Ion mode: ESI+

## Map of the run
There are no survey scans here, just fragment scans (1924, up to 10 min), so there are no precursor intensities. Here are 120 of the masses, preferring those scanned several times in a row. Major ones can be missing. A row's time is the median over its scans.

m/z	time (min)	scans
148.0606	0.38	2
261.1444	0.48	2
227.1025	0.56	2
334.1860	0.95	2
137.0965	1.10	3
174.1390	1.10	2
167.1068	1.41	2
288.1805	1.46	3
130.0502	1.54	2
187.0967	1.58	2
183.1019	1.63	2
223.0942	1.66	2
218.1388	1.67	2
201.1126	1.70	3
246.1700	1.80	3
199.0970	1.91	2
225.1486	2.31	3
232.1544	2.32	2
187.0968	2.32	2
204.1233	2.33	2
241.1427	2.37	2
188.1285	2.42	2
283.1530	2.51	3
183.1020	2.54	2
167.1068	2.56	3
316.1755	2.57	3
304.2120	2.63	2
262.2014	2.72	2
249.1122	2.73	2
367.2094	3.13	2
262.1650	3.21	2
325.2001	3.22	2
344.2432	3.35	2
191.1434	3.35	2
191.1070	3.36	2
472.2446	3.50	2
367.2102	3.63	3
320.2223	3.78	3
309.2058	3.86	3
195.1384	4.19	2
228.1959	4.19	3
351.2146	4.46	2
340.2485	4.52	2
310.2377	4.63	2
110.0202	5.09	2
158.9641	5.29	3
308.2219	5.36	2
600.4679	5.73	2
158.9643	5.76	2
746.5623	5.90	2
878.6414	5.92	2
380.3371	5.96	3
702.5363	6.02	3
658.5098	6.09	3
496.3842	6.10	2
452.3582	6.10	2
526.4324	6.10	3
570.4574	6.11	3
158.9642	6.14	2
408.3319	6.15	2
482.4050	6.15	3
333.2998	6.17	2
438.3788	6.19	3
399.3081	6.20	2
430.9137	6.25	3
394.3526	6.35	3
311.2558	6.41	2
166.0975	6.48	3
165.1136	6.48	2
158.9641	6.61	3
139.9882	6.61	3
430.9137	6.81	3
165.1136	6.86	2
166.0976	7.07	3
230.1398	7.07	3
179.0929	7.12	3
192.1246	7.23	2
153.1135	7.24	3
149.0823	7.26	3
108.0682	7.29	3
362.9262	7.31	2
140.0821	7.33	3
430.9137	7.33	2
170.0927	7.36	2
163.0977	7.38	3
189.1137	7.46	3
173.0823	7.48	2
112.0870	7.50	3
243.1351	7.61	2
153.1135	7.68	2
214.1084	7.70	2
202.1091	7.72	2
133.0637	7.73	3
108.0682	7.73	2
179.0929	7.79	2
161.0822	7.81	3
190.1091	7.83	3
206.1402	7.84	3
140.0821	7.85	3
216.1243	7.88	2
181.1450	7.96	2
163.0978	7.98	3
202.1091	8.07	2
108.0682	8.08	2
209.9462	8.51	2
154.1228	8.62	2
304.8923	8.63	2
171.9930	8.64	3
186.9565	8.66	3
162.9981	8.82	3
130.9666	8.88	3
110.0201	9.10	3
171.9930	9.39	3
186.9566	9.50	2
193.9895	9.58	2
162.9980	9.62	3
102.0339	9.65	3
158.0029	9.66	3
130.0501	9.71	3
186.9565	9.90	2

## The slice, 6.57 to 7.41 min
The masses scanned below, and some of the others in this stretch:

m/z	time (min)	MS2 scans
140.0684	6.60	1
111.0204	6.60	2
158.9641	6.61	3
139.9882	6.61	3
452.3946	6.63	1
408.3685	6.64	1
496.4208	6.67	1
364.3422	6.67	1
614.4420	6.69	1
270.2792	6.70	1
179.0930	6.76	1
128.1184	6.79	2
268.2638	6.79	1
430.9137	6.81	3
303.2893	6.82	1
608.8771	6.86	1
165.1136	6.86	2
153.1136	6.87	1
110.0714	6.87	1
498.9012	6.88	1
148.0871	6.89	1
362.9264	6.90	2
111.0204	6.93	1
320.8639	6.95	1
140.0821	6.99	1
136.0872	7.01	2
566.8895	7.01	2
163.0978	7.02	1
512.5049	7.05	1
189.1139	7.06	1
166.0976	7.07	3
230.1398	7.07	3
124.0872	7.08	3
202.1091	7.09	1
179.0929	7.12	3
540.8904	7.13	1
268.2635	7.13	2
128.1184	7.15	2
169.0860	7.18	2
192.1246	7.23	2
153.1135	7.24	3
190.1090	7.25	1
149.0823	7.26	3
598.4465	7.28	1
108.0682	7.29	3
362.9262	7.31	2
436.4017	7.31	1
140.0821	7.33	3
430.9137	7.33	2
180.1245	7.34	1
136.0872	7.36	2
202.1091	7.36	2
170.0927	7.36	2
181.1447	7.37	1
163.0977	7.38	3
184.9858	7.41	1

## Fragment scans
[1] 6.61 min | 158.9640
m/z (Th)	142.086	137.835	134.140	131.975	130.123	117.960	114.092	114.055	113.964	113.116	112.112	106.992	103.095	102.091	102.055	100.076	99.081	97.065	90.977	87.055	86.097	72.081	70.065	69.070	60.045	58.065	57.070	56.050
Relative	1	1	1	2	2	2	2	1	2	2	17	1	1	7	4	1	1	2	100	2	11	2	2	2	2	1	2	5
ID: No formula scored well. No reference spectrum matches.

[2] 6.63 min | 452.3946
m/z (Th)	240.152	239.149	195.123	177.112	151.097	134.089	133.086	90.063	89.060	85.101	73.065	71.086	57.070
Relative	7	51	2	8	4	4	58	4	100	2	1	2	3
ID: Likely CCCCCCCCCCCCCCOCCOCCOCCOCCOCCO or a close isomer (C24H50O6, [M+NH4]+).
Peaks: 239.149: C10H23O6+

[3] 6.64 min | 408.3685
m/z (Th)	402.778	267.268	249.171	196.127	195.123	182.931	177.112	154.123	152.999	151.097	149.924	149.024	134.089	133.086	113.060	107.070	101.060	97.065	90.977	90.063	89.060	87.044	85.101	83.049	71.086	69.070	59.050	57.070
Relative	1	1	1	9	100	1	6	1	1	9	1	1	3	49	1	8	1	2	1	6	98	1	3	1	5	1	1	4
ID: [M+NH4]+ of C22H46O5; a weak lead is 2-[2-[2-(2-tetradecoxyethoxy)ethoxy]ethoxy]ethanol, CCCCCCCCCCCCCCOCCOCCOCCOCCO or something close to it.
Peaks: 195.123: C8H19O5+ | 151.097: C6H15O4+ | 107.070: C4H11O3+ | 71.086: C5H11+ | 57.070: C4H9+

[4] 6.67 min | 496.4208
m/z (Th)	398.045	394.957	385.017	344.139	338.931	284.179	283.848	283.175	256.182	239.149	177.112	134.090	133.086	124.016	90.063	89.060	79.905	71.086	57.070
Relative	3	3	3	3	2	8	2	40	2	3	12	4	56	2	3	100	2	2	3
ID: C26H58NO7+; most likely C26H54O7 as [M+NH4]+. No structure assigned.
Peaks: 283.175: C12H27O7+

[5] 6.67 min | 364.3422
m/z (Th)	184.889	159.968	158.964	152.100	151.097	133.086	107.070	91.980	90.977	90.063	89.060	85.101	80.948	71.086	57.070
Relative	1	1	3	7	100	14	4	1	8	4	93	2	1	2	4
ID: [M+NH4]+ of C20H42O4; a weak lead is 2-[2-(2-tetradecoxyethoxy)ethoxy]ethanol, CCCCCCCCCCCCCCOCCOCCOCCO or something close to it. Class: Organooxygen compounds.
Peaks: 151.097: C6H15O4+ | 107.070: C4H11O3+

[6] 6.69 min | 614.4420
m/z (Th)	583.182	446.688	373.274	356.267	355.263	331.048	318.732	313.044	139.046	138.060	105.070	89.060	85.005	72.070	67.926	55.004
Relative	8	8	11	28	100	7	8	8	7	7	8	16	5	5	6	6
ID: Best ion formula, uncertain: C37H60NO6+.
Peaks: 373.274: C24H37O3+ | 355.263: C24H35O2+ | 105.070: C8H9+

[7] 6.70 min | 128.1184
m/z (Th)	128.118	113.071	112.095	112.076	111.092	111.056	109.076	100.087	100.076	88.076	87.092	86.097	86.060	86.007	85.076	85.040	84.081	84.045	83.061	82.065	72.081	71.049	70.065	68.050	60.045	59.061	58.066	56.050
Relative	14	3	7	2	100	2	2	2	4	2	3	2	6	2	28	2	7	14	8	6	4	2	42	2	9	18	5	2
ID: Ion formula C6H14N3+; adduct and structure open.
Candidates for C6H13N3 [M+H]+, with the chance of each: 2-(2-methyl-4,5-dihydroimidazol-1-yl)ethanamine, CC1=NCCN1CCN, p=10% | none of these, p=90%
Peaks: 128.118: precursor | 111.092: C6H11N2+ loss of NH3 | 85.076: C4H9N2+ loss of C2H5N | 84.081: C5H10N+ loss of CH4N2 | 83.061: C4H7N2+ loss of C2H7N | 82.065: C5H8N+ loss of CH6N2 | 72.081: C4H10N+ loss of C2H4N2 | 70.065: C4H8N+ loss of C2H6N2 | 59.061: C2H7N2+ loss of C4H7N | 58.066: C3H8N+ loss of C3H6N2

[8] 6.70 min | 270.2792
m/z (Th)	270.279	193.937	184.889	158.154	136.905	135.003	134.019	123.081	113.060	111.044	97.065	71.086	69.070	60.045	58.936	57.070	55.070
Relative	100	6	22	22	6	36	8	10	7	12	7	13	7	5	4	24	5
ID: C17H36NO+; most likely C17H35NO as [M+H]+. No structure assigned.

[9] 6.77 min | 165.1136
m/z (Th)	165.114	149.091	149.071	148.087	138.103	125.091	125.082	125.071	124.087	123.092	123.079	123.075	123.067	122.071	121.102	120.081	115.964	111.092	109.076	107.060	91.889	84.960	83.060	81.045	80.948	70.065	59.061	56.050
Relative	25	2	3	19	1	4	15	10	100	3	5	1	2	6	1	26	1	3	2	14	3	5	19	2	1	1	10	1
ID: Ion formula C8H13N4+; adduct and structure open.
Peaks: 165.114: precursor | 148.087: C8H10N3+ loss of NH3 | 125.082: C5H9N4+ loss of C3H4 | 124.087: C6H10N3+ loss of C2H3N | 122.071: C6H8N3+ loss of C2H5N | 107.060: C6H7N2+ loss of C2H6N2 | 83.060: C4H7N2+ loss of C4H6N2 | 59.061: C2H7N2+

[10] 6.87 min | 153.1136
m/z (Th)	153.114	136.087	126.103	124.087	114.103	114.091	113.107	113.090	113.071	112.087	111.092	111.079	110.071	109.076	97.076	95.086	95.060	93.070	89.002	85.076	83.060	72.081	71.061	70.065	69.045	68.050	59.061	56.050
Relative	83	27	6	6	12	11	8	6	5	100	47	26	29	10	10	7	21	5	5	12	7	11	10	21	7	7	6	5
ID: Ion formula C7H13N4+; adduct and structure open.
Peaks: 153.114: precursor | 136.087: C7H10N3+ loss of NH3 | 126.103: C6H12N3+ loss of HCN | 124.087: C6H10N3+ loss of CH3N | 114.103: C5H12N3+ loss of C2HN | 113.107: C6H13N2+ loss of CN2 | 112.087: C5H10N3+ loss of C2H3N | 111.092: C6H11N2+ loss of CH2N2 | 110.071: C5H8N3+ loss of C2H5N | 109.076: C6H9N2+ loss of CH4N2 | 97.076: C5H9N2+ loss of C2H4N2 | 95.060: C5H7N2+ loss of C2H6N2 | 85.076: C4H9N2+ loss of C3H4N2 | 83.060: C4H7N2+ loss of C3H6N2 | 72.081: C4H10N+ loss of C3H3N3 | 71.061: C3H7N2+ loss of C4H6N2 | 70.065: C4H8N+ loss of C3H5N3 | 69.045: C3H5N2+ loss of C4H8N2 | 68.050: C4H6N+ loss of C3H7N3 | 59.061: C2H7N2+ loss of C5H6N2 | 56.050: C3H6N+ loss of C4H7N3

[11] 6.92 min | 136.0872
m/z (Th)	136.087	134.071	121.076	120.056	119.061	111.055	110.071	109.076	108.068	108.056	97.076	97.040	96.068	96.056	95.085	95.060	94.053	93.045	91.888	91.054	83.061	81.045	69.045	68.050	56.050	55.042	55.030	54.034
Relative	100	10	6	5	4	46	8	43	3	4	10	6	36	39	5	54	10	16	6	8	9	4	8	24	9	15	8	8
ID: Ion formula C7H10N3+; adduct and structure open.
Peaks: 136.087: precursor | 120.056: C6H6N3+ loss of CH4 | 119.061: C7H7N2+ loss of NH3 | 110.071: C5H8N3+ loss of C2H2 | 109.076: C6H9N2+ loss of HCN | 108.056: C5H6N3+ loss of C2H4 | 97.076: C5H9N2+ loss of C2HN | 96.056: C4H6N3+ loss of C3H4 | 95.060: C5H7N2+ loss of C2H3N | 94.053: C5H6N2+• | 93.045: C5H5N2+ loss of C2H5N | 83.061: C4H7N2+ loss of C3H3N | 81.045: C4H5N2+ loss of C3H5N | 69.045: C3H5N2+ loss of C4H5N | 68.050: C4H6N+ loss of C3H4N2 | 56.050: C3H6N+ loss of C4H4N2 | 55.030: C2H3N2+ loss of C5H7N | 54.034: C3H4N+ loss of C4H6N2

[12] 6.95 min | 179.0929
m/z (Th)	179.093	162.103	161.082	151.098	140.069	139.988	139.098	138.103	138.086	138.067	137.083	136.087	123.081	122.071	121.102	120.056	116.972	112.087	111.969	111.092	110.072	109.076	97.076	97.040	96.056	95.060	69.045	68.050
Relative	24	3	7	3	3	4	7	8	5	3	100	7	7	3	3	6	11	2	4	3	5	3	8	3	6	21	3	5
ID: Ion formula C8H11N4O+; adduct and structure open.
Peaks: 179.093: precursor | 161.082: C8H9N4+ loss of H2O | 137.083: C6H9N4+ loss of C2H2O | 136.087: C7H10N3+ loss of HNCO | 120.056: C6H6N3+ loss of C2H5NO | 110.072: C5H8N3+ loss of C3H3NO | 97.076: C5H9N2+ loss of C3H2N2O | 96.056: C4H6N3+ loss of C4H5NO | 95.060: C5H7N2+ loss of C3H4N2O | 68.050: C4H6N+

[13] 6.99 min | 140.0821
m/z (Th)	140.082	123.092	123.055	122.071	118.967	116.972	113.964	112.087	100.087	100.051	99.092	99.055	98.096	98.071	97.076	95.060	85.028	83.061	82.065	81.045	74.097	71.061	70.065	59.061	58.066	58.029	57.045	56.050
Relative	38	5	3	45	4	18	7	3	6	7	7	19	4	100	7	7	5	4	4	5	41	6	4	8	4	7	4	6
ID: C6H10N3O+; most likely C6H9N3O as [M+H]+. No structure assigned.
Peaks: 140.082: precursor | 122.071: C6H8N3+ loss of H2O | 100.051: C3H6N3O+ loss of C3H4 | 99.055: C4H7N2O+ loss of C2H3N | 98.071: C4H8N3+ loss of C2H2O | 97.076: C5H9N2+ loss of HNCO | 95.060: C5H7N2+ loss of CH3NO | 82.065: C5H8N+ loss of CH2N2O | 81.045: C4H5N2+ loss of C2H5NO | 71.061: C3H7N2+ loss of C3H3NO | 70.065: C4H8N+ loss of C2H2N2O | 59.061: C2H7N2+ loss of C4H3NO | 58.066: C3H8N+ loss of C3H2N2O | 58.029: C2H4NO+ loss of C4H6N2 | 57.045: C2H5N2+ loss of C4H5NO | 56.050: C3H6N+ loss of C3H4N2O

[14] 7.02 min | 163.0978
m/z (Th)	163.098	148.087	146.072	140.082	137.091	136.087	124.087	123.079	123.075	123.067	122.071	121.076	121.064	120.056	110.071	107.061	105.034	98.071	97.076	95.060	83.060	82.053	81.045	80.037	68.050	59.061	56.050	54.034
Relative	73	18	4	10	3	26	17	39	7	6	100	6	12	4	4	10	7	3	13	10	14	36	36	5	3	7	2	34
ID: Ion formula C8H11N4+; adduct and structure open.
Peaks: 163.098: precursor | 136.087: C7H10N3+ loss of HCN | 124.087: C6H10N3+ loss of C2HN | 123.079: C6H9N3+• | 123.067: C5H7N4+ loss of C3H4 | 122.071: C6H8N3+ loss of C2H3N | 121.076: C7H9N2+ loss of CH2N2 | 121.064: C6H7N3+• | 120.056: C6H6N3+ loss of C2H5N | 107.061: C6H7N2+ loss of C2H4N2 | 97.076: C5H9N2+ loss of C3H2N2 | 95.060: C5H7N2+ loss of C3H4N2 | 83.060: C4H7N2+ loss of C4H4N2 | 81.045: C4H5N2+ loss of C4H6N2 | 59.061: C2H7N2+ | 54.034: C3H4N+

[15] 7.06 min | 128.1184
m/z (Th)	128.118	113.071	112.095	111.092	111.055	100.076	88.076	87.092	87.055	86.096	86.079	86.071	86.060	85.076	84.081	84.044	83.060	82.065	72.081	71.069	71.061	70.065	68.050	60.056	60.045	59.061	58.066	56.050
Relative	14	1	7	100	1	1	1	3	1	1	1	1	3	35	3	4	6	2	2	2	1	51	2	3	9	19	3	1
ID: Ion formula C6H14N3+; adduct and structure open.
Candidates for C6H13N3 [M+H]+, with the chance of each: 2-(2-methyl-4,5-dihydroimidazol-1-yl)ethanamine, CC1=NCCN1CCN, p=10% | none of these, p=90%
Peaks: 128.118: precursor | 111.092: C6H11N2+ loss of NH3 | 85.076: C4H9N2+ loss of C2H5N | 83.060: C4H7N2+ loss of C2H7N | 70.065: C4H8N+ loss of C2H6N2 | 59.061: C2H7N2+ loss of C4H7N

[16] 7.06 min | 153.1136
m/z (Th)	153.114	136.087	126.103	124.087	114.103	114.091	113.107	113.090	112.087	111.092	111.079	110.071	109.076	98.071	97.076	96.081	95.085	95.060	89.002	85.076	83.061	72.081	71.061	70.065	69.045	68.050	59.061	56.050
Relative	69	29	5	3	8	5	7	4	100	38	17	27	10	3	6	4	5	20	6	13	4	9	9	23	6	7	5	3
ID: Ion formula C7H13N4+; adduct and structure open.
Peaks: 153.114: precursor | 136.087: C7H10N3+ loss of NH3 | 126.103: C6H12N3+ loss of HCN | 114.103: C5H12N3+ loss of C2HN | 113.107: C6H13N2+ loss of CN2 | 112.087: C5H10N3+ loss of C2H3N | 111.092: C6H11N2+ loss of CH2N2 | 110.071: C5H8N3+ loss of C2H5N | 109.076: C6H9N2+ loss of CH4N2 | 97.076: C5H9N2+ loss of C2H4N2 | 95.060: C5H7N2+ loss of C2H6N2 | 85.076: C4H9N2+ loss of C3H4N2 | 83.061: C4H7N2+ loss of C3H6N2 | 72.081: C4H10N+ loss of C3H3N3 | 71.061: C3H7N2+ loss of C4H6N2 | 70.065: C4H8N+ loss of C3H5N3 | 69.045: C3H5N2+ loss of C4H8N2 | 68.050: C4H6N+ loss of C3H7N3 | 59.061: C2H7N2+ loss of C5H6N2

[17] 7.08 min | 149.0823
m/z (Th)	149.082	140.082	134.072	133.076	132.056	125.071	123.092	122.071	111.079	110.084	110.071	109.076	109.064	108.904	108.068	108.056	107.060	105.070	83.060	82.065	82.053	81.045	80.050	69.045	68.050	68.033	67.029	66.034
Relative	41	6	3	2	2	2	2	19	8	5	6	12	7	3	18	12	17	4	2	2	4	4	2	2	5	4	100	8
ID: Ion formula C7H9N4+; adduct and structure open.
Peaks: 149.082: precursor | 122.071: C6H8N3+ loss of HCN | 110.071: C5H8N3+ loss of C2HN | 109.076: C6H9N2+ loss of CN2 | 108.068: C6H8N2+• | 108.056: C5H6N3+ loss of C2H3N | 107.060: C6H7N2+ loss of CH2N2 | 81.045: C4H5N2+ loss of C3H4N2 | 68.050: C4H6N+ loss of C3H3N3 | 67.029: C3H3N2+ loss of C4H6N2 | 66.034: C4H4N+ loss of C3H5N3

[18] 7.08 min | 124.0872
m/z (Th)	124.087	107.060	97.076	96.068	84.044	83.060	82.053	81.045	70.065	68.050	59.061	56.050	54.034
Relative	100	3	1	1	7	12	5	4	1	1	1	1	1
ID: Ion formula C6H10N3+; adduct and structure open.
Peaks: 124.087: precursor | 107.060: C6H7N2+ loss of NH3 | 97.076: C5H9N2+ loss of HCN | 83.060: C4H7N2+ loss of C2H3N | 81.045: C4H5N2+ loss of C2H5N | 70.065: C4H8N+ loss of C2H2N2 | 68.050: C4H6N+ loss of C2H4N2 | 59.061: C2H7N2+ loss of C4H3N | 56.050: C3H6N+ loss of C3H4N2 | 54.034: C3H4N+ loss of C3H6N2

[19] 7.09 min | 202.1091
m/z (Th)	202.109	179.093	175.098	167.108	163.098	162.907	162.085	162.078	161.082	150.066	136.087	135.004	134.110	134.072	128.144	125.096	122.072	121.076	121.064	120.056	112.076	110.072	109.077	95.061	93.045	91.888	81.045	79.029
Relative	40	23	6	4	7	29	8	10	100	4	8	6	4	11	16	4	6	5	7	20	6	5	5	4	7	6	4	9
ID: Ion formula C10H12N5+; adduct and structure open.
Peaks: 202.109: precursor | 175.098: C9H11N4+ loss of HCN | 163.098: C8H11N4+ loss of C2HN | 162.078: C7H8N5+ loss of C3H4 | 161.082: C8H9N4+ loss of C2H3N | 136.087: C7H10N3+ loss of C3H2N2 | 134.072: C7H8N3+ loss of C3H4N2 | 122.072: C6H8N3+ loss of C4H4N2 | 121.076: C7H9N2+ loss of C3H3N3 | 120.056: C6H6N3+ loss of C4H6N2 | 110.072: C5H8N3+ loss of C5H4N2 | 109.077: C6H9N2+ loss of C4H3N3 | 95.061: C5H7N2+ | 93.045: C5H5N2+ | 81.045: C4H5N2+ | 79.029: C4H3N2+

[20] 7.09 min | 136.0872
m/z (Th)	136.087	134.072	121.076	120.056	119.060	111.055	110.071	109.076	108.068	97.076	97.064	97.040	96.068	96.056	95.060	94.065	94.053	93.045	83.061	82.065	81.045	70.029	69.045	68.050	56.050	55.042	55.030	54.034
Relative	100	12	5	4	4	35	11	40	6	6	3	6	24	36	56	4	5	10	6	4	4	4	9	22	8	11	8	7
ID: Ion formula C7H10N3+; adduct and structure open.
Peaks: 136.087: precursor | 120.056: C6H6N3+ loss of CH4 | 119.060: C7H7N2+ loss of NH3 | 110.071: C5H8N3+ loss of C2H2 | 109.076: C6H9N2+ loss of HCN | 108.068: C6H8N2+• | 97.076: C5H9N2+ loss of C2HN | 96.056: C4H6N3+ loss of C3H4 | 95.060: C5H7N2+ loss of C2H3N | 94.065: C6H8N+ loss of CH2N2 | 93.045: C5H5N2+ loss of C2H5N | 83.061: C4H7N2+ loss of C3H3N | 82.065: C5H8N+ loss of C2H2N2 | 81.045: C4H5N2+ loss of C3H5N | 69.045: C3H5N2+ loss of C4H5N | 68.050: C4H6N+ loss of C3H4N2 | 56.050: C3H6N+ loss of C4H4N2 | 55.030: C2H3N2+ loss of C5H7N | 54.034: C3H4N+ loss of C4H6N2

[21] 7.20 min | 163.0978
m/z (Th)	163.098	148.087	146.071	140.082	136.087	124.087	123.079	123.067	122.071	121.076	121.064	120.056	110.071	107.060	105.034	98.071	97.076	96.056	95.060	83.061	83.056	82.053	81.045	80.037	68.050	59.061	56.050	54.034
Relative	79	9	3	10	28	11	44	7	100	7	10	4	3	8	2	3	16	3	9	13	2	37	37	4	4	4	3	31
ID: Ion formula C8H11N4+; adduct and structure open.
Peaks: 163.098: precursor | 136.087: C7H10N3+ loss of HCN | 124.087: C6H10N3+ loss of C2HN | 123.079: C6H9N3+• | 123.067: C5H7N4+ loss of C3H4 | 122.071: C6H8N3+ loss of C2H3N | 121.076: C7H9N2+ loss of CH2N2 | 121.064: C6H7N3+• | 120.056: C6H6N3+ loss of C2H5N | 107.060: C6H7N2+ loss of C2H4N2 | 97.076: C5H9N2+ loss of C3H2N2 | 95.060: C5H7N2+ loss of C3H4N2 | 83.061: C4H7N2+ loss of C4H4N2 | 81.045: C4H5N2+ loss of C4H6N2 | 54.034: C3H4N+

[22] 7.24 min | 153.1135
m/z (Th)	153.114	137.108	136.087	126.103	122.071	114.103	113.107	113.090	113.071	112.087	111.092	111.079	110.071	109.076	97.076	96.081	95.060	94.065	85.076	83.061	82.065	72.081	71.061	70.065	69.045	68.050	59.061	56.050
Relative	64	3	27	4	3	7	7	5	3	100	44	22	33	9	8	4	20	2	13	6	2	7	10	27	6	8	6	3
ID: Ion formula C7H13N4+; adduct and structure open.
Peaks: 153.114: precursor | 136.087: C7H10N3+ loss of NH3 | 114.103: C5H12N3+ loss of C2HN | 113.107: C6H13N2+ loss of CN2 | 112.087: C5H10N3+ loss of C2H3N | 111.092: C6H11N2+ loss of CH2N2 | 110.071: C5H8N3+ loss of C2H5N | 109.076: C6H9N2+ loss of CH4N2 | 97.076: C5H9N2+ loss of C2H4N2 | 96.081: C6H10N+ loss of CH3N3 | 95.060: C5H7N2+ loss of C2H6N2 | 85.076: C4H9N2+ loss of C3H4N2 | 83.061: C4H7N2+ loss of C3H6N2 | 72.081: C4H10N+ loss of C3H3N3 | 71.061: C3H7N2+ loss of C4H6N2 | 70.065: C4H8N+ loss of C3H5N3 | 69.045: C3H5N2+ loss of C4H8N2 | 68.050: C4H6N+ loss of C3H7N3 | 59.061: C2H7N2+ loss of C5H6N2

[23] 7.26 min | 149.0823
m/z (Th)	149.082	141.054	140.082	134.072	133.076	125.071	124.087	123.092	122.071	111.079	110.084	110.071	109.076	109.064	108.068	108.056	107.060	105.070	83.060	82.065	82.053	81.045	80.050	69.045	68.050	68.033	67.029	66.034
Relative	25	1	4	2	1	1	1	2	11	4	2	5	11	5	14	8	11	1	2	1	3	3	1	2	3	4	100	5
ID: Ion formula C7H9N4+; adduct and structure open.
Peaks: 149.082: precursor | 122.071: C6H8N3+ loss of HCN | 110.071: C5H8N3+ loss of C2HN | 109.076: C6H9N2+ loss of CN2 | 108.068: C6H8N2+• | 108.056: C5H6N3+ loss of C2H3N | 107.060: C6H7N2+ loss of CH2N2 | 67.029: C3H3N2+ loss of C4H6N2 | 66.034: C4H4N+ loss of C3H5N3

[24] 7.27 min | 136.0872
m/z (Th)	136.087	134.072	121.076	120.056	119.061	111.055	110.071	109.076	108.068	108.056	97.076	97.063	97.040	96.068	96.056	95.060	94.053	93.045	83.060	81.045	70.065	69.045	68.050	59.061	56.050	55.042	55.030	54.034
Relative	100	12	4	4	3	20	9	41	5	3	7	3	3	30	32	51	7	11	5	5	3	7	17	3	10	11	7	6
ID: Ion formula C7H10N3+; adduct and structure open.
Peaks: 136.087: precursor | 120.056: C6H6N3+ loss of CH4 | 119.061: C7H7N2+ loss of NH3 | 110.071: C5H8N3+ loss of C2H2 | 109.076: C6H9N2+ loss of HCN | 108.068: C6H8N2+• | 108.056: C5H6N3+ loss of C2H4 | 97.076: C5H9N2+ loss of C2HN | 96.056: C4H6N3+ loss of C3H4 | 95.060: C5H7N2+ loss of C2H3N | 94.053: C5H6N2+• | 93.045: C5H5N2+ loss of C2H5N | 83.060: C4H7N2+ loss of C3H3N | 81.045: C4H5N2+ loss of C3H5N | 70.065: C4H8N+ loss of C3H2N2 | 69.045: C3H5N2+ loss of C4H5N | 68.050: C4H6N+ loss of C3H4N2 | 59.061: C2H7N2+ loss of C5H3N | 56.050: C3H6N+ loss of C4H4N2 | 55.030: C2H3N2+ loss of C5H7N | 54.034: C3H4N+ loss of C4H6N2

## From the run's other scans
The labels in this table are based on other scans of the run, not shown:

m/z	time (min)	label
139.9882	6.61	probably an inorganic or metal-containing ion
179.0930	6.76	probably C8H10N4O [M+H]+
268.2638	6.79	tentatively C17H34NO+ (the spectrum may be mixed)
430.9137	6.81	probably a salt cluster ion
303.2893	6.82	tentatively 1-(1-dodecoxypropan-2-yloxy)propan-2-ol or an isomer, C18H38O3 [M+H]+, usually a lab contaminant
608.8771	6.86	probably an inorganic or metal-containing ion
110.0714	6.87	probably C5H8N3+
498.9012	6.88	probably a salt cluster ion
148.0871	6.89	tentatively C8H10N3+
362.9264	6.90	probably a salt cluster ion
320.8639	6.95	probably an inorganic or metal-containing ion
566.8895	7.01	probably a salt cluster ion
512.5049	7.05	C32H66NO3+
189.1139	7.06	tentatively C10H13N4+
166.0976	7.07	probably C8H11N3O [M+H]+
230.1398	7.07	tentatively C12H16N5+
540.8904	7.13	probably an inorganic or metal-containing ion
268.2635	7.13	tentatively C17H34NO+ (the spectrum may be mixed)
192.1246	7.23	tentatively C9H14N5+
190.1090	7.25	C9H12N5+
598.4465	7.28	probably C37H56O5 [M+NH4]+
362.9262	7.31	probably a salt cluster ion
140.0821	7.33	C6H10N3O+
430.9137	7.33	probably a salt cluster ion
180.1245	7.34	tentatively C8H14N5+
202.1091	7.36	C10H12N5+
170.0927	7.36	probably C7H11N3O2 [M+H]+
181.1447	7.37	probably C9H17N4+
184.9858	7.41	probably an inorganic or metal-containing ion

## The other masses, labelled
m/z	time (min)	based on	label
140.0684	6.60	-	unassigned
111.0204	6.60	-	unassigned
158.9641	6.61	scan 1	unassigned
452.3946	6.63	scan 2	likely CCCCCCCCCCCCCCOCCOCCOCCOCCOCCO or an isomer, C24H50O6 [M+NH4]+, usually a lab contaminant
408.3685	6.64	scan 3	tentatively 2-[2-[2-(2-tetradecoxyethoxy)ethoxy]ethoxy]ethanol or an isomer, C22H46O5 [M+NH4]+, usually a lab contaminant
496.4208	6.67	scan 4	probably C26H54O7 [M+NH4]+
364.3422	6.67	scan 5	tentatively 2-[2-(2-tetradecoxyethoxy)ethoxy]ethanol or an isomer, C20H42O4 [M+NH4]+, usually a lab contaminant
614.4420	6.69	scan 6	tentatively C37H60NO6+
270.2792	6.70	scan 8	probably C17H35NO [M+H]+
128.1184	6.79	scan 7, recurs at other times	C6H14N3+ (perhaps background, or a peak's tail)
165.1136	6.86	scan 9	C8H13N4+
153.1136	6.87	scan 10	C7H13N4+
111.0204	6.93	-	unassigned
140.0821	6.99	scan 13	probably C6H9N3O [M+H]+
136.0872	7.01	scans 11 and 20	C7H10N3+
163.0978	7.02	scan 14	C8H11N4+
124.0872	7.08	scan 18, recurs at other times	C6H10N3+ (perhaps background, or a peak's tail)
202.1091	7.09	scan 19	C10H12N5+
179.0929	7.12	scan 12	C8H11N4O+
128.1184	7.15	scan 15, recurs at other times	C6H14N3+ (perhaps background, or a peak's tail)
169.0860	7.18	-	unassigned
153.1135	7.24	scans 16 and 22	C7H13N4+
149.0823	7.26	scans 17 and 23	C7H9N4+
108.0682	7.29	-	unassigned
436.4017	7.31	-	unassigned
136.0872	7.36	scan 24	C7H10N3+
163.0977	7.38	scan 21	C8H11N4+